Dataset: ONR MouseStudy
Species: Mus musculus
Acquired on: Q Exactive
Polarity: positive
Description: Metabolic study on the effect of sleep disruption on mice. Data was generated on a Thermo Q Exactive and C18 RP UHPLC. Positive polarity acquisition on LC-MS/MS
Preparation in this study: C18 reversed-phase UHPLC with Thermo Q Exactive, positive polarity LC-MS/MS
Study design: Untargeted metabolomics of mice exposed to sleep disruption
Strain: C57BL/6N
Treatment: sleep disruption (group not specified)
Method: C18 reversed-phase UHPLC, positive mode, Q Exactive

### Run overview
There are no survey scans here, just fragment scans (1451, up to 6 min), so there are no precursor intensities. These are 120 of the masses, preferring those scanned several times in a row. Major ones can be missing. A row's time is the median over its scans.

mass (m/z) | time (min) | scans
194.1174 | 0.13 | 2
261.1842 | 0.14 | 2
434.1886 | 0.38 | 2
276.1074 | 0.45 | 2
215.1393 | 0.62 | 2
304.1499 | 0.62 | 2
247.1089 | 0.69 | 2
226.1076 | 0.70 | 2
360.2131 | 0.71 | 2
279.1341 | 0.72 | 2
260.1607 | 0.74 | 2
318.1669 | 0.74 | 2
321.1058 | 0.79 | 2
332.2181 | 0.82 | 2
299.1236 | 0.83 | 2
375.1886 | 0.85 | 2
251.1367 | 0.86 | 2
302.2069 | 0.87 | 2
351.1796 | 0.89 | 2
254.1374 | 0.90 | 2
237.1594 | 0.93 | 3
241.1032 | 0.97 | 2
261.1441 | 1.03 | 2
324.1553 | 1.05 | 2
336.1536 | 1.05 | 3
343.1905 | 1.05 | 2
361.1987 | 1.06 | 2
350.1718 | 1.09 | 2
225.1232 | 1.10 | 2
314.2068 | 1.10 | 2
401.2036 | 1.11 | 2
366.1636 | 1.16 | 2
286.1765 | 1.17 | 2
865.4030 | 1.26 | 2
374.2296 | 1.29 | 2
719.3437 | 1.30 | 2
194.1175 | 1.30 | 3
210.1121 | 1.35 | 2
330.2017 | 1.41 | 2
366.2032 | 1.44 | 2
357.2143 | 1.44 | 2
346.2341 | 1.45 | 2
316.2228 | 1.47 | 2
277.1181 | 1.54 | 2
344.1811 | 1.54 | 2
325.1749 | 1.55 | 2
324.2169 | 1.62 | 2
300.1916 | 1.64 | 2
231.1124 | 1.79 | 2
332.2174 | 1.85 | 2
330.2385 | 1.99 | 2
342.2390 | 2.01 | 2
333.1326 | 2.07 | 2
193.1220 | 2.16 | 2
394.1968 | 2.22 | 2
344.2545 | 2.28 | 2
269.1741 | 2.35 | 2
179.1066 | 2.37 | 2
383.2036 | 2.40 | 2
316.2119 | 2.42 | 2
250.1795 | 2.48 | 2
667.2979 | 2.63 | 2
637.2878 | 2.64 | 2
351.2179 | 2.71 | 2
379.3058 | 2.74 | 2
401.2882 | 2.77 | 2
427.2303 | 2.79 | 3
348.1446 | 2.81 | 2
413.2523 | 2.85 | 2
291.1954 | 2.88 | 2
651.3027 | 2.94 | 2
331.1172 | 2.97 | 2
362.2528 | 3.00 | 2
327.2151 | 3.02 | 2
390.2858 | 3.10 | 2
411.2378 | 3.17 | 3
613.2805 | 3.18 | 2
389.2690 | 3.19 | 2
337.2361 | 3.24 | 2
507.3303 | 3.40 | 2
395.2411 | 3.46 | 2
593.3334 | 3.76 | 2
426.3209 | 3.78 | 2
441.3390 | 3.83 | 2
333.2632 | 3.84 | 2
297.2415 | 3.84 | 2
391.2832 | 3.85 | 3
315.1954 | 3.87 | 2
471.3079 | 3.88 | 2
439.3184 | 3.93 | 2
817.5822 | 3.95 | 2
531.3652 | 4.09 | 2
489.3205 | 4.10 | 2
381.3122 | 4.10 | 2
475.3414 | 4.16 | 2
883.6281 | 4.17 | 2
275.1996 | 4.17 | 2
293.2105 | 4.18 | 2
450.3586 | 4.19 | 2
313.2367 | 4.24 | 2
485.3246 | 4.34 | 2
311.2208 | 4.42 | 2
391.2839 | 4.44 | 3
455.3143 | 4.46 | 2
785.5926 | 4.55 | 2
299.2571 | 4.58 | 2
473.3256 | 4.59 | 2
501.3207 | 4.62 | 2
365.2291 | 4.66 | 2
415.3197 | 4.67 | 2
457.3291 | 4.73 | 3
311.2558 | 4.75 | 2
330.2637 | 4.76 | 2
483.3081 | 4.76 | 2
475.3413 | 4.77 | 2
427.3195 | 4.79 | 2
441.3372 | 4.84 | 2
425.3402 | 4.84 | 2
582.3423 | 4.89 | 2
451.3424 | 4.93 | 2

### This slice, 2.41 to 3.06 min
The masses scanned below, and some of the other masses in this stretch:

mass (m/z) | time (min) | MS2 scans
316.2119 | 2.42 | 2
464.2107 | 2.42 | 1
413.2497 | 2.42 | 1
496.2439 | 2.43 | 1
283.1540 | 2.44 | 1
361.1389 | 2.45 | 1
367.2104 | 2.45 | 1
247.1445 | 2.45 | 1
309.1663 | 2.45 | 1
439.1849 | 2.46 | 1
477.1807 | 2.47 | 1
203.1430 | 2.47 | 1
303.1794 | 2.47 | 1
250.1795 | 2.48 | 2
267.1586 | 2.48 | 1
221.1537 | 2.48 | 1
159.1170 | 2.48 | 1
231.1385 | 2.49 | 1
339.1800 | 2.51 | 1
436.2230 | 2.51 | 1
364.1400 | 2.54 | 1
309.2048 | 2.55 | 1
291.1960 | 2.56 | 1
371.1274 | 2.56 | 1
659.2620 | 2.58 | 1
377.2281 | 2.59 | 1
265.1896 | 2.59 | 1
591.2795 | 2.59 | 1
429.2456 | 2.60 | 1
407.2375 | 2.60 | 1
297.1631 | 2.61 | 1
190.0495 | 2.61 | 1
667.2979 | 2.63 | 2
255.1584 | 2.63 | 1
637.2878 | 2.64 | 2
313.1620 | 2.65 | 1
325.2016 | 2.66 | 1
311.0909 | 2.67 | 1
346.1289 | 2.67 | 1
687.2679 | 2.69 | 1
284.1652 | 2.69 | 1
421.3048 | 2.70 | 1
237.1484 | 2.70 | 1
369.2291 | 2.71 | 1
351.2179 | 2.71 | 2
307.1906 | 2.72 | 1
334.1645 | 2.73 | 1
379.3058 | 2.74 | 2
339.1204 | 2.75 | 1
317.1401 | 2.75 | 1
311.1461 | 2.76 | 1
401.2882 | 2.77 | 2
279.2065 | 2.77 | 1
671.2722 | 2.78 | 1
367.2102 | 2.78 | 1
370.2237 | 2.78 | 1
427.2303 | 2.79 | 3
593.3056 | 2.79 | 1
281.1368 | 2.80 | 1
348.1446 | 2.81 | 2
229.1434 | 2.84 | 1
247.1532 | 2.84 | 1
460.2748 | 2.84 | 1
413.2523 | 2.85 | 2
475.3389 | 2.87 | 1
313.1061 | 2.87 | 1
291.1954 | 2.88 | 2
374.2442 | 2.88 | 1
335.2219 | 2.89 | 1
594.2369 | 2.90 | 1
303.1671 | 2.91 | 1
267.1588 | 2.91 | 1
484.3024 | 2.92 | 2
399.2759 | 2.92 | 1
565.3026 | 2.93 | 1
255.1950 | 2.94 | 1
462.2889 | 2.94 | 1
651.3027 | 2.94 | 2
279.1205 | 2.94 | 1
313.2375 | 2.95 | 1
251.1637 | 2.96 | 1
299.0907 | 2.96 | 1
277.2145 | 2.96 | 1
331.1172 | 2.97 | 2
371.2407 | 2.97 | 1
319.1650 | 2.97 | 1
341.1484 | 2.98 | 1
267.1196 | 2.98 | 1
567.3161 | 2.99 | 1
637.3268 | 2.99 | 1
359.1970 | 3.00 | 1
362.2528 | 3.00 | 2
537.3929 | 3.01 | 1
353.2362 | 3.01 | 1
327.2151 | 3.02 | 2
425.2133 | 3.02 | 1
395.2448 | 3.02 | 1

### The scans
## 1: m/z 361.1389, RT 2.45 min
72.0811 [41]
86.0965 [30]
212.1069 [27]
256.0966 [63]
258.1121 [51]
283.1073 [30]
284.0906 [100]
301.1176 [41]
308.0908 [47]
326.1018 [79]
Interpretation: Neutral losses: H2O + NH3 to 326.1018, C2H4O2 to 301.1176. Small ions: 86.0965 C5H12N+, 72.0811 C4H10N+. Possible markers: 86.0965 (leucine or isoleucine immonium). Ranked ion formulas (unconfirmed): C18H21N2O6+ 0.43.

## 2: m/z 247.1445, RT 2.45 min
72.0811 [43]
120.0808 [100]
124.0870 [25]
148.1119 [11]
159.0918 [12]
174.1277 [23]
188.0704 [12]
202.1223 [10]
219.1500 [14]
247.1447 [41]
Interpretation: Best ion formula, uncertain: C14H19N2O2+. (p = 0.57).
Annotated peaks:
72.0811 C4H10N+ (C10H9NO2 lost)
120.0808 C8H10N+ (C6H9NO2 lost)
148.1119 C10H14N+ (C4H5NO2 lost)
159.0918 C10H11N2+ (C4H8O2 lost)
174.1277 C12H16N+ (C2H3NO2 lost)
188.0704 C11H10NO2+ (C3H9N lost)
202.1223 C13H16NO+ (CH3NO lost)
219.1500 C13H19N2O+ (CO lost)
247.1447 precursor

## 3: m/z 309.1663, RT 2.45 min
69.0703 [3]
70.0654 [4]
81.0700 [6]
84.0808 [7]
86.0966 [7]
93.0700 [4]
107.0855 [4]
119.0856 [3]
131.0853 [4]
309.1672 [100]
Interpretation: Ranked ion formulas (unconfirmed): C12H25N2O7+ 0.79. If right, neutral C12H24N2O7, [M+H]+. If C12H25N2O7+: assigned product ions: 131.0853 C10H11+, 119.0856 C9H11+, 107.0855 C8H11+, 93.0700 C7H9+, 86.0966 C5H12N+, 84.0808 C5H10N+, 81.0700 C6H9+, 70.0654 C4H8N+, 69.0703 C5H9+.

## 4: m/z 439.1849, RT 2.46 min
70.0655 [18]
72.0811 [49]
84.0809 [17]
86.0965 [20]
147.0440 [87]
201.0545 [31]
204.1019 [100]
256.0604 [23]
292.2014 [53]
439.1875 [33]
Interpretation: C24H27N2O6+; most likely C24H26N2O6 as [M+H]+. No structure assigned. This scan alone may not settle the call. (p = 0.78).
Annotated peaks:
70.0655 C4H8N+
72.0811 C4H10N+
84.0809 C5H10N+
86.0965 C5H12N+
147.0440 C9H7O2+
201.0545 C12H9O3+
204.1019 C12H14NO2+
256.0604 C14H10NO4+ (C10H17NO2 lost)
439.1875 precursor

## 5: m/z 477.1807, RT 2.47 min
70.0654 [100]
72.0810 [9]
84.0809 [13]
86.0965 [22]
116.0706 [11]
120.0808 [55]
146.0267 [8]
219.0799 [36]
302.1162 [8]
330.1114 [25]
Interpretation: Small ions: 120.0808 C8H10N+, 116.0706 C5H10NO2+, 86.0965 C5H12N+, 84.0809 C5H10N+, 72.0810 C4H10N+, 70.0654 C4H8N+. Possible markers: 120.0808 (phenylalanine immonium), 86.0965 (leucine or isoleucine immonium), 70.0654 (proline immonium). Ranked ion formulas (unconfirmed): C30H25N2O4+ 0.15.

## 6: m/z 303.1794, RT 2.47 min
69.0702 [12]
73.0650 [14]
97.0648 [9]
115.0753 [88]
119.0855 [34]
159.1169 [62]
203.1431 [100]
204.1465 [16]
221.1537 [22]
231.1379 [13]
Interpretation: C15H27O6+; most likely C15H26O6 as [M+H]+. No structure assigned. (p = 0.75).
Annotated peaks:
69.0702 C5H9+
73.0650 C4H9O+
97.0648 C6H9O+
115.0753 C6H11O2+ (C9H16O4 lost)
119.0855 C9H11+
159.1169 C12H15+
203.1431 C14H19O+
221.1537 C14H21O2+
231.1379 C15H19O2+

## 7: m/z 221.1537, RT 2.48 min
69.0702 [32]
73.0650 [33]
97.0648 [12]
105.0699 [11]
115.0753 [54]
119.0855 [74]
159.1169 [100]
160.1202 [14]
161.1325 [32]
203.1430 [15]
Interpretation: C14H21O2+; most likely C14H20O2 as [M+H]+. No structure assigned. (p = 0.90).
Annotated peaks:
69.0702 C5H9+ (C9H12O2 lost)
73.0650 C4H9O+ (C10H12O lost)
97.0648 C6H9O+ (C8H12O lost)
105.0699 C8H9+ (C6H12O2 lost)
115.0753 C6H11O2+ (C8H10 lost)
119.0855 C9H11+ (C5H10O2 lost)
159.1169 C12H15+ (C2H6O2 lost)
161.1325 C12H17+ (C2H4O2 lost)
203.1430 C14H19O+ (H2O lost)

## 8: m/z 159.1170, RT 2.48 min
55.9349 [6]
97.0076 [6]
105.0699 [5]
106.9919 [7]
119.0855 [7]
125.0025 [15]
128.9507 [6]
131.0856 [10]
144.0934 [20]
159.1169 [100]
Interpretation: Best ion formula, uncertain: C12H15+.

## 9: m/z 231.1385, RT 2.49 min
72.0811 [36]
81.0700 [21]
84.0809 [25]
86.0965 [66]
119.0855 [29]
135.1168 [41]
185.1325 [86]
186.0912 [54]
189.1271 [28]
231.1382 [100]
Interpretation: Neutral losses: C2H2O to 189.1271, CH2O2 to 185.1325. Small ions: 135.1168 C10H15+, 119.0855 C9H11+, 86.0965 C5H12N+, 84.0809 C5H10N+, 81.0700 C6H9+, 72.0811 C4H10N+. Possible markers: 86.0965 (leucine or isoleucine immonium), 84.0809 (lysine or pipecolate immonium).

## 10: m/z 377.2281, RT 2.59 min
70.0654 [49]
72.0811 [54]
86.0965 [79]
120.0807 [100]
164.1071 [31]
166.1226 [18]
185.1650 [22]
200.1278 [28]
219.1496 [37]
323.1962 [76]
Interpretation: C17H33N2O7+; most likely C17H32N2O7 as [M+H]+. No structure assigned. This scan alone may not settle the call. (p = 0.82).
Annotated peaks:
70.0654 C4H8N+
72.0811 C4H10N+
86.0965 C5H12N+
120.0807 C8H10N+
164.1071 C10H14NO+
166.1226 C10H16NO+
185.1650 C10H21N2O+ (C7H12O6 lost)
200.1278 C10H18NO3+ (C7H15NO4 lost)
323.1962 C17H27N2O4+ (3 H2O lost)

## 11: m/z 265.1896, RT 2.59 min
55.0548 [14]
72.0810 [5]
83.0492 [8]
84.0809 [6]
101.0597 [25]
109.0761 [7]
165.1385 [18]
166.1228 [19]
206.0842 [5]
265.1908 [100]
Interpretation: Best ion formula, uncertain: C15H25N2O2+. (p = 0.72).
Annotated peaks:
55.0548 C4H7+
72.0810 C4H10N+ (C11H15NO2 lost)
83.0492 C5H7O+ (C10H18N2O lost)
84.0809 C5H10N+ (C10H15NO2 lost)
101.0597 C5H9O2+ (C10H16N2 lost)
109.0761 C6H9N2+ (C9H16O2 lost)
165.1385 C10H17N2+ (C5H8O2 lost)
166.1228 C10H16NO+ (C5H9NO lost)
265.1908 precursor

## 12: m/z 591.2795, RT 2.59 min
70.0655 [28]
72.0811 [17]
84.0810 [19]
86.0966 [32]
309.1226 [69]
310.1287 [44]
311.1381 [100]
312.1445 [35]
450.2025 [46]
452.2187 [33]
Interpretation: Small ions: 86.0966 C5H12N+, 84.0810 C5H10N+, 72.0811 C4H10N+, 70.0655 C4H8N+. Possible markers: 86.0966 (leucine or isoleucine immonium), 84.0810 (lysine or pipecolate immonium), 70.0655 (proline immonium).

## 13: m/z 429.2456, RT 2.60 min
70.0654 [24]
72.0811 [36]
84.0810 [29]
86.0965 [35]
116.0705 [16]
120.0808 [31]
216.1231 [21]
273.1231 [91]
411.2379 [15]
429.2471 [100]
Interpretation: Small ions: 120.0808 C8H10N+, 116.0705 C5H10NO2+, 86.0965 C5H12N+, 84.0810 C5H10N+, 72.0811 C4H10N+, 70.0654 C4H8N+. Possible markers: 120.0808 (phenylalanine immonium), 86.0965 (leucine or isoleucine immonium), 84.0810 (lysine or pipecolate immonium).

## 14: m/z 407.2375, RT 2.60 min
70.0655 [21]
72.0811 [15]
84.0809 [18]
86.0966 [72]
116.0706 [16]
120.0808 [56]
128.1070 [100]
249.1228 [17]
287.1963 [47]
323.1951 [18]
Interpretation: Best ion formula, uncertain: C18H35N2O8+. This scan alone may not settle the call. (p = 0.68).
Annotated peaks:
70.0655 C4H8N+
72.0811 C4H10N+
84.0809 C5H10N+
86.0966 C5H12N+
116.0706 C5H10NO2+
120.0808 C8H10N+
128.1070 C7H14NO+
287.1963 C14H27N2O4+ (C4H8O4 lost)
323.1951 C17H27N2O4+

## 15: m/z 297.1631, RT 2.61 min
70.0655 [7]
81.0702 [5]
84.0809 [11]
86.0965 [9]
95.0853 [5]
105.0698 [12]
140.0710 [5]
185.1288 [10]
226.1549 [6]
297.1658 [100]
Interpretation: Small ions: 140.0710 C7H10NO2+, 105.0698 C8H9+, 95.0853 C7H11+, 86.0965 C5H12N+, 84.0809 C5H10N+, 81.0702 C6H9+, 70.0655 C4H8N+. Possible markers: 86.0965 (leucine or isoleucine immonium), 84.0809 (lysine or pipecolate immonium), 70.0655 (proline immonium). Ranked ion formulas (unconfirmed): C15H25N2O2S+ 0.35.

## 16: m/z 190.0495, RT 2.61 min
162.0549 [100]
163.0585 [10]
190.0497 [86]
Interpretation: [M+H]+ of C10H7NO3, probably Kynurenic acid, O=C(O)c1cc(=O)c2ccccc2[nH]1. (p = 0.79). Likely class: Quinolines and derivatives.
Candidates for C10H7NO3 [M+H]+, with the chance of each:
Kynurenic acid, O=C(O)c1cc(=O)c2ccccc2[nH]1 (79%)
8-hydroxy-2-quinolinecarboxylic acid, O=C(O)c1ccc2cccc(O)c2n1 (5%)
other (16%)
Annotated peaks:
162.0549 C9H8NO2+ (CO lost)
190.0497 precursor

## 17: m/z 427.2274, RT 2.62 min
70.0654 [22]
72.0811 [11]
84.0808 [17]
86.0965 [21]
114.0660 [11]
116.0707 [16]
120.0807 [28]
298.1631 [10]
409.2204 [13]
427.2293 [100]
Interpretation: Small ions: 120.0807 C8H10N+, 116.0707 C5H10NO2+, 86.0965 C5H12N+, 84.0808 C5H10N+, 72.0811 C4H10N+, 70.0654 C4H8N+. Possible markers: 120.0807 (phenylalanine immonium), 86.0965 (leucine or isoleucine immonium), 84.0808 (lysine or pipecolate immonium).

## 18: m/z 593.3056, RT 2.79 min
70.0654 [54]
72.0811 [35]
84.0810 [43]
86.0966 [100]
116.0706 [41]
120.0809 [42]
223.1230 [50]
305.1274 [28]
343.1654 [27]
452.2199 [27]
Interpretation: Small ions: 120.0809 C8H10N+, 116.0706 C5H10NO2+, 86.0966 C5H12N+, 84.0810 C5H10N+, 72.0811 C4H10N+, 70.0654 C4H8N+. Possible markers: 120.0809 (phenylalanine immonium), 86.0966 (leucine or isoleucine immonium), 84.0810 (lysine or pipecolate immonium). Ranked ion formulas (unconfirmed): C30H45N2O10+ 0.31.

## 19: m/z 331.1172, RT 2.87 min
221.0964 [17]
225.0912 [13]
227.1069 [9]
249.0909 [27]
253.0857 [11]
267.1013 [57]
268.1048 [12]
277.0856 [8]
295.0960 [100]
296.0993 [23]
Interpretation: C18H19O6+; most likely C18H18O6 as [M+H]+. No structure assigned. (p = 0.90).
Candidates for C18H18O6 [M+H]+, with the chance of each:
O=C(O)CCc1ccc(O)c(-c2cc(CCC(=O)O)ccc2O)c1 (26%)
O=C(O)CCc1ccc(Oc2cc(CCC(=O)O)ccc2O)cc1 (8%)
other (66%)
Annotated peaks:
221.0964 C16H13O+ (C2H6O5 lost)
225.0912 C15H13O2+ (C3H6O4 lost)
227.1069 C15H15O2+ (C3H4O4 lost)
249.0909 C17H13O2+
253.0857 C16H13O3+ (C2H6O3 lost)
267.1013 C17H15O3+ (CH2O2 + H2O lost)
277.0856 C18H13O3+ (3 H2O lost)
295.0960 C18H15O4+ (2 H2O lost)

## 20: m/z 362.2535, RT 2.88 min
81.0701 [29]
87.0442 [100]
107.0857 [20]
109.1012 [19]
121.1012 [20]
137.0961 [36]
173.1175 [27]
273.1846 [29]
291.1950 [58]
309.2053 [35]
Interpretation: C18H36NO6+; most likely C18H32O6 as [M+NH4]+. No structure assigned. (p = 0.97).
Candidates for C18H32O6 [M+NH4]+, with the chance of each:
delta14-10-PhytoF, CCC(O)C=CC1OC(C(O)CCCCCCCC(=O)O)CC1O (13%)
delta14-9-PhytoF, CCC(O)C=CC(O)C1CC(O)C(CCCCCCCC(=O)O)O1 (9%)
delta10-13-PhytoF, CCC1OC(C(O)C=CC(O)CCCCCCCC(=O)O)CC1O (4%)
FA 18:2+4O, CCC(O)C1CC(O)C(C=CC(O)CCCCCCCC(=O)O)O1 (4%)
other (70%)
Annotated peaks:
81.0701 C6H9+
87.0442 C4H7O2+
107.0857 C8H11+
109.1012 C8H13+
137.0961 C9H13O+
173.1175 C9H17O3+ (C9H19NO3 lost)
273.1846 C18H25O2+
291.1950 C18H27O3+
309.2053 C18H29O4+ (2 H2O + NH3 lost)

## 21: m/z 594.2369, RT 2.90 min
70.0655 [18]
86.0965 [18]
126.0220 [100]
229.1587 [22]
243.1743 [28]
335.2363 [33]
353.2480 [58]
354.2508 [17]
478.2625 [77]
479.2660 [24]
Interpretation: C26H44NO10S2+; most likely C26H43NO10S2 as [M+H]+. No structure assigned. (p = 0.89). Likely class: Steroids and steroid derivatives.
Candidates for C26H43NO10S2 [M+H]+, with the chance of each:
CC(CCC(=O)NCCS(=O)(=O)O)C1CCC2C3C(OS(=O)(=O)O)CC4CC(=O)CCC4(C)C3CC(O)C12C (in silico) (8%)
CC(CCC(=O)NCCS(=O)(=O)O)C1CCC2C3C(O)C=C4CC(OS(=O)(=O)O)CCC4(C)C3CC(O)C12C (7%)
CC(CCC(=O)NCCS(=O)(=O)O)C1CCC2C3C(O)CC4CC(=O)CCC4(C)C3CC(OS(=O)(=O)O)C12C (in silico) (6%)
other (79%)
Annotated peaks:
70.0655 C4H8N+
86.0965 C5H12N+
126.0220 C2H8NO3S+
229.1587 C16H21O+
243.1743 C17H23O+
335.2363 C24H31O+
353.2480 C24H33O2+

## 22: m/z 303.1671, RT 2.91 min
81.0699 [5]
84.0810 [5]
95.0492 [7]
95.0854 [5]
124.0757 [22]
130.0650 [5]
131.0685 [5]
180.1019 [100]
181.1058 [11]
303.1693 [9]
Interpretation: Small ions: 81.0699 C6H9+. Ranked ion formulas (unconfirmed): C12H23N4O5+ 0.23.

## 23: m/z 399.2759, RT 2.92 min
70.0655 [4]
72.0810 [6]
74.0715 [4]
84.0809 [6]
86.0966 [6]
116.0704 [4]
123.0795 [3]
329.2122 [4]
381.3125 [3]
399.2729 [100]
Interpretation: Ranked ion formulas (unconfirmed): C23H35N4O2+ 0.70. If right, neutral C23H34N4O2, [M+H]+. If C23H35N4O2+: fragment formulas: 123.0795 C8H11O+, 116.0704 C5H10NO2+, 86.0966 C5H12N+, 84.0809 C5H10N+, 72.0810 C4H10N+, 70.0655 C4H8N+.

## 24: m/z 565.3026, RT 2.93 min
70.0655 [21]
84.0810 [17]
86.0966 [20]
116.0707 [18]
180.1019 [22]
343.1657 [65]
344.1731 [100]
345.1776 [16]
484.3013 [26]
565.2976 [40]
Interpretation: Small ions: 116.0707 C5H10NO2+, 86.0966 C5H12N+, 84.0810 C5H10N+, 70.0655 C4H8N+. Possible markers: 86.0966 (leucine or isoleucine immonium), 84.0810 (lysine or pipecolate immonium), 70.0655 (proline immonium).

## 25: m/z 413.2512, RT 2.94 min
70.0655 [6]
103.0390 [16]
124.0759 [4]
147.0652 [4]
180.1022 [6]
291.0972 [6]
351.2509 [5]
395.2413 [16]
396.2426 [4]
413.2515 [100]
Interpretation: Neutral losses: H2O to 395.2413. Small ions: 103.0390 C4H7O3+, 70.0655 C4H8N+. Possible markers: 70.0655 (proline immonium).

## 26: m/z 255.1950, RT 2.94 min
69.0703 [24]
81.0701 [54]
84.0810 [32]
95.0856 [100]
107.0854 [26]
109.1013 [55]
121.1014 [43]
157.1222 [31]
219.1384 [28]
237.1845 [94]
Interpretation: Neutral losses: H2O to 237.1845. Small ions: 109.1013 C8H13+, 107.0854 C8H11+, 95.0856 C7H11+, 81.0701 C6H9+, 69.0703 C5H9+.

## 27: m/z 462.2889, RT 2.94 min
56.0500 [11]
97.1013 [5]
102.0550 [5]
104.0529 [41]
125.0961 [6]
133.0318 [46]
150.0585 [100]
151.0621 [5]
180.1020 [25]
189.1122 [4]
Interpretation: Best ion formula, uncertain: C23H44NO6S+. (p = 0.72).
Annotated peaks:
56.0500 C3H6N+
97.1013 C7H13+
102.0550 C4H8NO2+
104.0529 C4H10NS+
125.0961 C8H13O+
133.0318 C5H9O2S+
150.0585 C5H12NO2S+
180.1020 C10H14NO2+
189.1122 C9H17O4+

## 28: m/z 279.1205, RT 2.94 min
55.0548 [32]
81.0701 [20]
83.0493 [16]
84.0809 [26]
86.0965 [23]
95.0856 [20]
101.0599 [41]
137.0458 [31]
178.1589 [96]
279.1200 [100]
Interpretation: Small ions: 95.0856 C7H11+, 86.0965 C5H12N+, 84.0809 C5H10N+, 81.0701 C6H9+, 55.0548 C4H7+. Possible markers: 86.0965 (leucine or isoleucine immonium), 84.0809 (lysine or pipecolate immonium).

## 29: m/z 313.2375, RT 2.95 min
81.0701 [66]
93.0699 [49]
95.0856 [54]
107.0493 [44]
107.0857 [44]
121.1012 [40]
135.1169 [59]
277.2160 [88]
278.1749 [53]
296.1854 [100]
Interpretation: Neutral losses: 2 H2O to 277.2160. Small ions: 135.1169 C10H15+, 107.0857 C8H11+, 95.0856 C7H11+, 93.0699 C7H9+, 81.0701 C6H9+.

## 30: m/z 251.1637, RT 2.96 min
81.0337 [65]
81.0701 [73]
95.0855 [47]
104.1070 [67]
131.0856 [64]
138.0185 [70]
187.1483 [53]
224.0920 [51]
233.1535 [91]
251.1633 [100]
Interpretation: Neutral losses: H2O to 233.1535, CH2O2 + H2O to 187.1483. Small ions: 131.0856 C10H11+, 104.1070 C5H14NO+, 95.0855 C7H11+, 81.0701 C6H9+. Possible markers: 104.1070 (choline).

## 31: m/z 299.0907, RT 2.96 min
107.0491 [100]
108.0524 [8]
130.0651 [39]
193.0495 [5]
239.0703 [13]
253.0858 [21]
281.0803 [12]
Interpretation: C17H15O5+; most likely C17H14O5 as [M+H]+. No structure assigned. (p = 0.90).
Candidates for C17H14O5 [M+H]+, with the chance of each:
O=C1C=C(c2ccc(O)cc2O)C(Cc2ccc(O)cc2)O1 (50%)
Eutypoid D, O=C1OCC(Cc2ccc(O)cc2)=C1c1cc(O)cc(O)c1 (4%)
O=C(O)C=C1c2ccc(O)cc2OC1Cc1ccc(O)cc1 (4%)
other (42%)
Annotated peaks:
107.0491 C7H7O+ (C10H8O4 lost)
193.0495 C10H9O4+ (C7H6O lost)
239.0703 C15H11O3+ (C2H4O2 lost)
253.0858 C16H13O3+ (CH2O2 lost)
281.0803 C17H13O4+ (H2O lost)

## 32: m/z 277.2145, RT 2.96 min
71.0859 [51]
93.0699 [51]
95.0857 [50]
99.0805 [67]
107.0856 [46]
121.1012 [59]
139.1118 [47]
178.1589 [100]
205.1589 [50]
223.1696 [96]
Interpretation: Small ions: 107.0856 C8H11+, 95.0857 C7H11+, 93.0699 C7H9+, 71.0859 C5H11+.

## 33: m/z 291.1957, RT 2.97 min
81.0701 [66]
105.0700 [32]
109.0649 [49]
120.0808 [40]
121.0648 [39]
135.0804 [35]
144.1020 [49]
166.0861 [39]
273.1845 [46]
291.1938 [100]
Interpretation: Neutral losses: H2O to 273.1845. Small ions: 105.0700 C8H9+, 81.0701 C6H9+.

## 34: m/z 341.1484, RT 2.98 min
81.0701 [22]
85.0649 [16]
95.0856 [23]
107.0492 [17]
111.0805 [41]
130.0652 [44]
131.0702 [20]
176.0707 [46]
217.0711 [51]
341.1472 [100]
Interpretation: Best ion formula, uncertain: C19H21N2O4+. This ion alone may not settle the call. (p = 0.78).
Annotated peaks:
81.0701 C6H9+
85.0649 C5H9O+
95.0856 C7H11+
107.0492 C7H7O+
111.0805 C7H11O+
130.0652 C9H8N+
176.0707 C10H10NO2+ (C9H11NO2 lost)
341.1472 precursor

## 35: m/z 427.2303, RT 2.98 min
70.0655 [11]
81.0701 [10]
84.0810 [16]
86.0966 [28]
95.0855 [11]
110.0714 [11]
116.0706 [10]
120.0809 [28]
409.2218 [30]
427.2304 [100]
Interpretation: Neutral losses: H2O to 409.2218. Small ions: 120.0809 C8H10N+, 116.0706 C5H10NO2+, 95.0855 C7H11+, 86.0966 C5H12N+, 84.0810 C5H10N+, 81.0701 C6H9+, 70.0655 C4H8N+. Possible markers: 120.0809 (phenylalanine immonium), 86.0966 (leucine or isoleucine immonium), 84.0810 (lysine or pipecolate immonium).

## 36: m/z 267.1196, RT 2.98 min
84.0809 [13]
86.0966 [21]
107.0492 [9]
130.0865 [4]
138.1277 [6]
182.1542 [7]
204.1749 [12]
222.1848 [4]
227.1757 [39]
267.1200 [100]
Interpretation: Small ions: 130.0865 C6H12NO2+.

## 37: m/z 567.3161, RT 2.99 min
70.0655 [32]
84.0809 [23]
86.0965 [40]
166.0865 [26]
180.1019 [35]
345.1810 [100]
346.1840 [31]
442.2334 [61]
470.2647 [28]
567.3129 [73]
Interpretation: Small ions: 86.0965 C5H12N+, 84.0809 C5H10N+, 70.0655 C4H8N+. Possible markers: 84.0809 (lysine or pipecolate immonium), 70.0655 (proline immonium).

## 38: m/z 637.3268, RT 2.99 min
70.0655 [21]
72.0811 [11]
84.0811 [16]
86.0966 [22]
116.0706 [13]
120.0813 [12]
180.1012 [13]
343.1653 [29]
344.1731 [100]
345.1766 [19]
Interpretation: Small ions: 120.0813 C8H10N+, 116.0706 C5H10NO2+, 86.0966 C5H12N+, 84.0811 C5H10N+, 72.0811 C4H10N+, 70.0655 C4H8N+. Possible markers: 86.0966 (leucine or isoleucine immonium), 84.0811 (lysine or pipecolate immonium), 70.0655 (proline immonium).

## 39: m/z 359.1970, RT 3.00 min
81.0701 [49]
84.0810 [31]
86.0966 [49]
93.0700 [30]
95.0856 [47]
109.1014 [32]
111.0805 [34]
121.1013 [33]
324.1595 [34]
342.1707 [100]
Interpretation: C20H27N2O4+; most likely C20H26N2O4 as [M+H]+. No structure assigned. This scan alone may not settle the call. (p = 0.73).
Candidates for C20H26N2O4 [M+H]+, with the chance of each:
O=C(O)CCCCCCCC1NC(C(=O)O)Cc2c1[nH]c1ccccc21 (in silico) (16%)
other (84%)
Annotated peaks:
81.0701 C6H9+
84.0810 C5H10N+
86.0966 C5H12N+
93.0700 C7H9+
95.0856 C7H11+
109.1014 C8H13+
111.0805 C7H11O+
324.1595 C20H22NO3+ (H2O + NH3 lost)
342.1707 C20H24NO4+ (NH3 lost)

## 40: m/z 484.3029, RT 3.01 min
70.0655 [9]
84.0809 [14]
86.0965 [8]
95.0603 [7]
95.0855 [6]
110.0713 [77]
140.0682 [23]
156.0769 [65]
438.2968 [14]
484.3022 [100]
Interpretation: Best ion formula, uncertain: C24H42N3O7+. This scan alone may not settle the call. (p = 0.71).
Annotated peaks:
70.0655 C4H8N+
84.0809 C5H10N+
86.0965 C5H12N+
95.0603 C5H7N2+
95.0855 C7H11+
110.0713 C5H8N3+
156.0769 C6H10N3O2+
438.2968 C23H40N3O5+ (CH2O2 lost)
484.3022 precursor

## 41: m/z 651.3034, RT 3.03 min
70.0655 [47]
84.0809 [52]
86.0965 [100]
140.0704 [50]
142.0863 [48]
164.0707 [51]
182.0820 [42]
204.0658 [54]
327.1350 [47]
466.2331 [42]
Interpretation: C34H43N4O9+; most likely C34H42N4O9 as [M+H]+. No structure assigned. This scan alone may not settle the call. (p = 0.77).
Candidates for C34H42N4O9 [M+H]+, with the chance of each:
COC(=O)C1C(=O)c2c([nH]c(CC3NC(=O)C(C)=C3CCO)c2C)C1c1[nH]c(CC2NC(=O)C(CCO)=C2C)c(C)c1CCC(=O)O (in silico) (12%)
other (88%)
Annotated peaks:
70.0655 C4H8N+
84.0809 C5H10N+
86.0965 C5H12N+
140.0704 C7H10NO2+
142.0863 C7H12NO2+
164.0707 C9H10NO2+
182.0820 C9H12NO3+
204.0658 C11H10NO3+
327.1350 C18H19N2O4+
466.2331 C26H32N3O5+ (C8H11NO4 lost)

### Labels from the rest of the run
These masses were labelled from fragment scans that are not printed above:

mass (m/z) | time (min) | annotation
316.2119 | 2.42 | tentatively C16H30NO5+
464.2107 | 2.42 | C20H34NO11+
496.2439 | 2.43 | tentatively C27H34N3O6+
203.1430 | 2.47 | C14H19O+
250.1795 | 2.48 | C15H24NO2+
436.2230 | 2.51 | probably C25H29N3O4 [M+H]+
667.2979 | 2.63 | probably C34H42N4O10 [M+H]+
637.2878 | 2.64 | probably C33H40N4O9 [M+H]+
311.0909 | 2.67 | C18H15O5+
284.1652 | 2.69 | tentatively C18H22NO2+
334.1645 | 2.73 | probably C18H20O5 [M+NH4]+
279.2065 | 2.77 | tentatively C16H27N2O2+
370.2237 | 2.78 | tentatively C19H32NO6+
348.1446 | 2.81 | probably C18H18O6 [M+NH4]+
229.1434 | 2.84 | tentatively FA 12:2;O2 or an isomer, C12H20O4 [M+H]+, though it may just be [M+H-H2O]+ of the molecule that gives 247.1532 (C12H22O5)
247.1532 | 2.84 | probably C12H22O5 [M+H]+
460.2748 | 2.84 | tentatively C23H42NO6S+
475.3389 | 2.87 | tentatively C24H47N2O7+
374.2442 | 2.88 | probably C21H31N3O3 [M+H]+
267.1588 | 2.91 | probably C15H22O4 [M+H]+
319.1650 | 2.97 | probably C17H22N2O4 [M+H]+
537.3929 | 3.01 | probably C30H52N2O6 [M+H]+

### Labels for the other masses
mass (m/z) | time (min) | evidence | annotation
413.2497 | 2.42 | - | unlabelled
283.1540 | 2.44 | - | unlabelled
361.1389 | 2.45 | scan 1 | unlabelled
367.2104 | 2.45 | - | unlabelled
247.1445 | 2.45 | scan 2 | tentatively C14H19N2O2+
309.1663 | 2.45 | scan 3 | unlabelled
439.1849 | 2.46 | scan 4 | probably C24H26N2O6 [M+H]+
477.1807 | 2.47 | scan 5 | unlabelled
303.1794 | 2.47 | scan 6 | probably C15H26O6 [M+H]+
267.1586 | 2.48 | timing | probably [M+H-2H2O]+ of the molecule that gives 303.1794 (C15H26O6)
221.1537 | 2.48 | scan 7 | probably C14H20O2 [M+H]+
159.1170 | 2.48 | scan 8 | tentatively C12H15+
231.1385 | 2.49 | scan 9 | unlabelled
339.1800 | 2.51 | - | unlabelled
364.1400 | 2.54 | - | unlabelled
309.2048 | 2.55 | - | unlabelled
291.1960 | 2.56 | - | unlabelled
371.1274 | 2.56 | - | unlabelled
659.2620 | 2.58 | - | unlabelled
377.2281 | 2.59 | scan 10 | probably C17H32N2O7 [M+H]+
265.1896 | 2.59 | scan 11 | tentatively C15H25N2O2+
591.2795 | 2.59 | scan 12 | unlabelled
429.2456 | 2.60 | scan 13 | unlabelled
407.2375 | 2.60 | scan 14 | tentatively C18H35N2O8+
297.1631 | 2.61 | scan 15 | unlabelled
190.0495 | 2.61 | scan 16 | likely Kynurenic acid, C10H7NO3 [M+H]+
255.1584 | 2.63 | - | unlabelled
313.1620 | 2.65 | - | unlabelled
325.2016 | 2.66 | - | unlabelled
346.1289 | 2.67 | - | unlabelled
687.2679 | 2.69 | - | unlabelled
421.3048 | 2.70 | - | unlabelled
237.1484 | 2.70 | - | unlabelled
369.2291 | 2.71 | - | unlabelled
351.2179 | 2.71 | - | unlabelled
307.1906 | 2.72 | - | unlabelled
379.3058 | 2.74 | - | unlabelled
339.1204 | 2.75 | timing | probably [M+Na]+ of the molecule that gives 334.1645 (C18H20O5)
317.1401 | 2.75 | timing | probably [M+H]+ of the molecule that gives 334.1645 (C18H20O5)
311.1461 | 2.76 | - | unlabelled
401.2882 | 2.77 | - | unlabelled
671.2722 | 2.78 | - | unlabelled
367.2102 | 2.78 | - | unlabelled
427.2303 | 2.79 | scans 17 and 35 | unlabelled
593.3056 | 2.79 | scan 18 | unlabelled
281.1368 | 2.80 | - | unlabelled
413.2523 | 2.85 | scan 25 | unlabelled
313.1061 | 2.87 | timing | probably [M+H-H2O]+ of the molecule that gives 348.1446 (C18H18O6)
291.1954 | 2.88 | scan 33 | unlabelled
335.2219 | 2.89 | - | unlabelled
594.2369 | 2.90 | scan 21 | probably C26H43NO10S2 [M+H]+
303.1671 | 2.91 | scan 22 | unlabelled
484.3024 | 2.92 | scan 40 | tentatively C24H42N3O7+
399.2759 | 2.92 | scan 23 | unlabelled
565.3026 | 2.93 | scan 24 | unlabelled
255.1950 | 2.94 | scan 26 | unlabelled
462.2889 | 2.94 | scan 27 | tentatively C23H44NO6S+
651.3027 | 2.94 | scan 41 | probably C34H42N4O9 [M+H]+
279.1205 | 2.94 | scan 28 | unlabelled
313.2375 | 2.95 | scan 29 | unlabelled
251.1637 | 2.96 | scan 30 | unlabelled
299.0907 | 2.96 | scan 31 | probably C17H14O5 [M+H]+
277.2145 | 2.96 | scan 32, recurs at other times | unlabelled (perhaps background, or a peak's tail)
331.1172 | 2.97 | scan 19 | probably C18H18O6 [M+H]+
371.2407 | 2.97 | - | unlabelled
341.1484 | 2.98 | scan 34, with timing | tentatively C19H21N2O4+, though it may just be [M+Na]+ of the molecule that gives 319.1650 (C17H22N2O4)
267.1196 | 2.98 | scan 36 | unlabelled
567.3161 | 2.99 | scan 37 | unlabelled
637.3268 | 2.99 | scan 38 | unlabelled
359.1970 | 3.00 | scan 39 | probably C20H26N2O4 [M+H]+
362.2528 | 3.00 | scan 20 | probably C18H32O6 [M+NH4]+
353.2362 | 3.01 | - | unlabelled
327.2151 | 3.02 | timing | probably [M+H-H2O]+ of the molecule that gives 362.2528 (C18H32O6)
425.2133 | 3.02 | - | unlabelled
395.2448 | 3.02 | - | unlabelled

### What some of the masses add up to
- At 2.47 min, 2 masses probably come from one molecule, C15H26O6: 303.1794 [M+H]+ and 267.1586 [M+H-2H2O]+.
- At 2.73 min, 3 masses probably come from one molecule, C18H20O5: 334.1645 [M+NH4]+, 317.1401 [M+H]+ and 339.1204 [M+Na]+.
- At 2.81 min, 2 masses probably come from one molecule, C18H18O6: 348.1446 [M+NH4]+ and 313.1061 [M+H-H2O]+.
- At 3.00 min, 2 masses probably come from one molecule, C18H32O6: 362.2528 [M+NH4]+ and 327.2151 [M+H-H2O]+.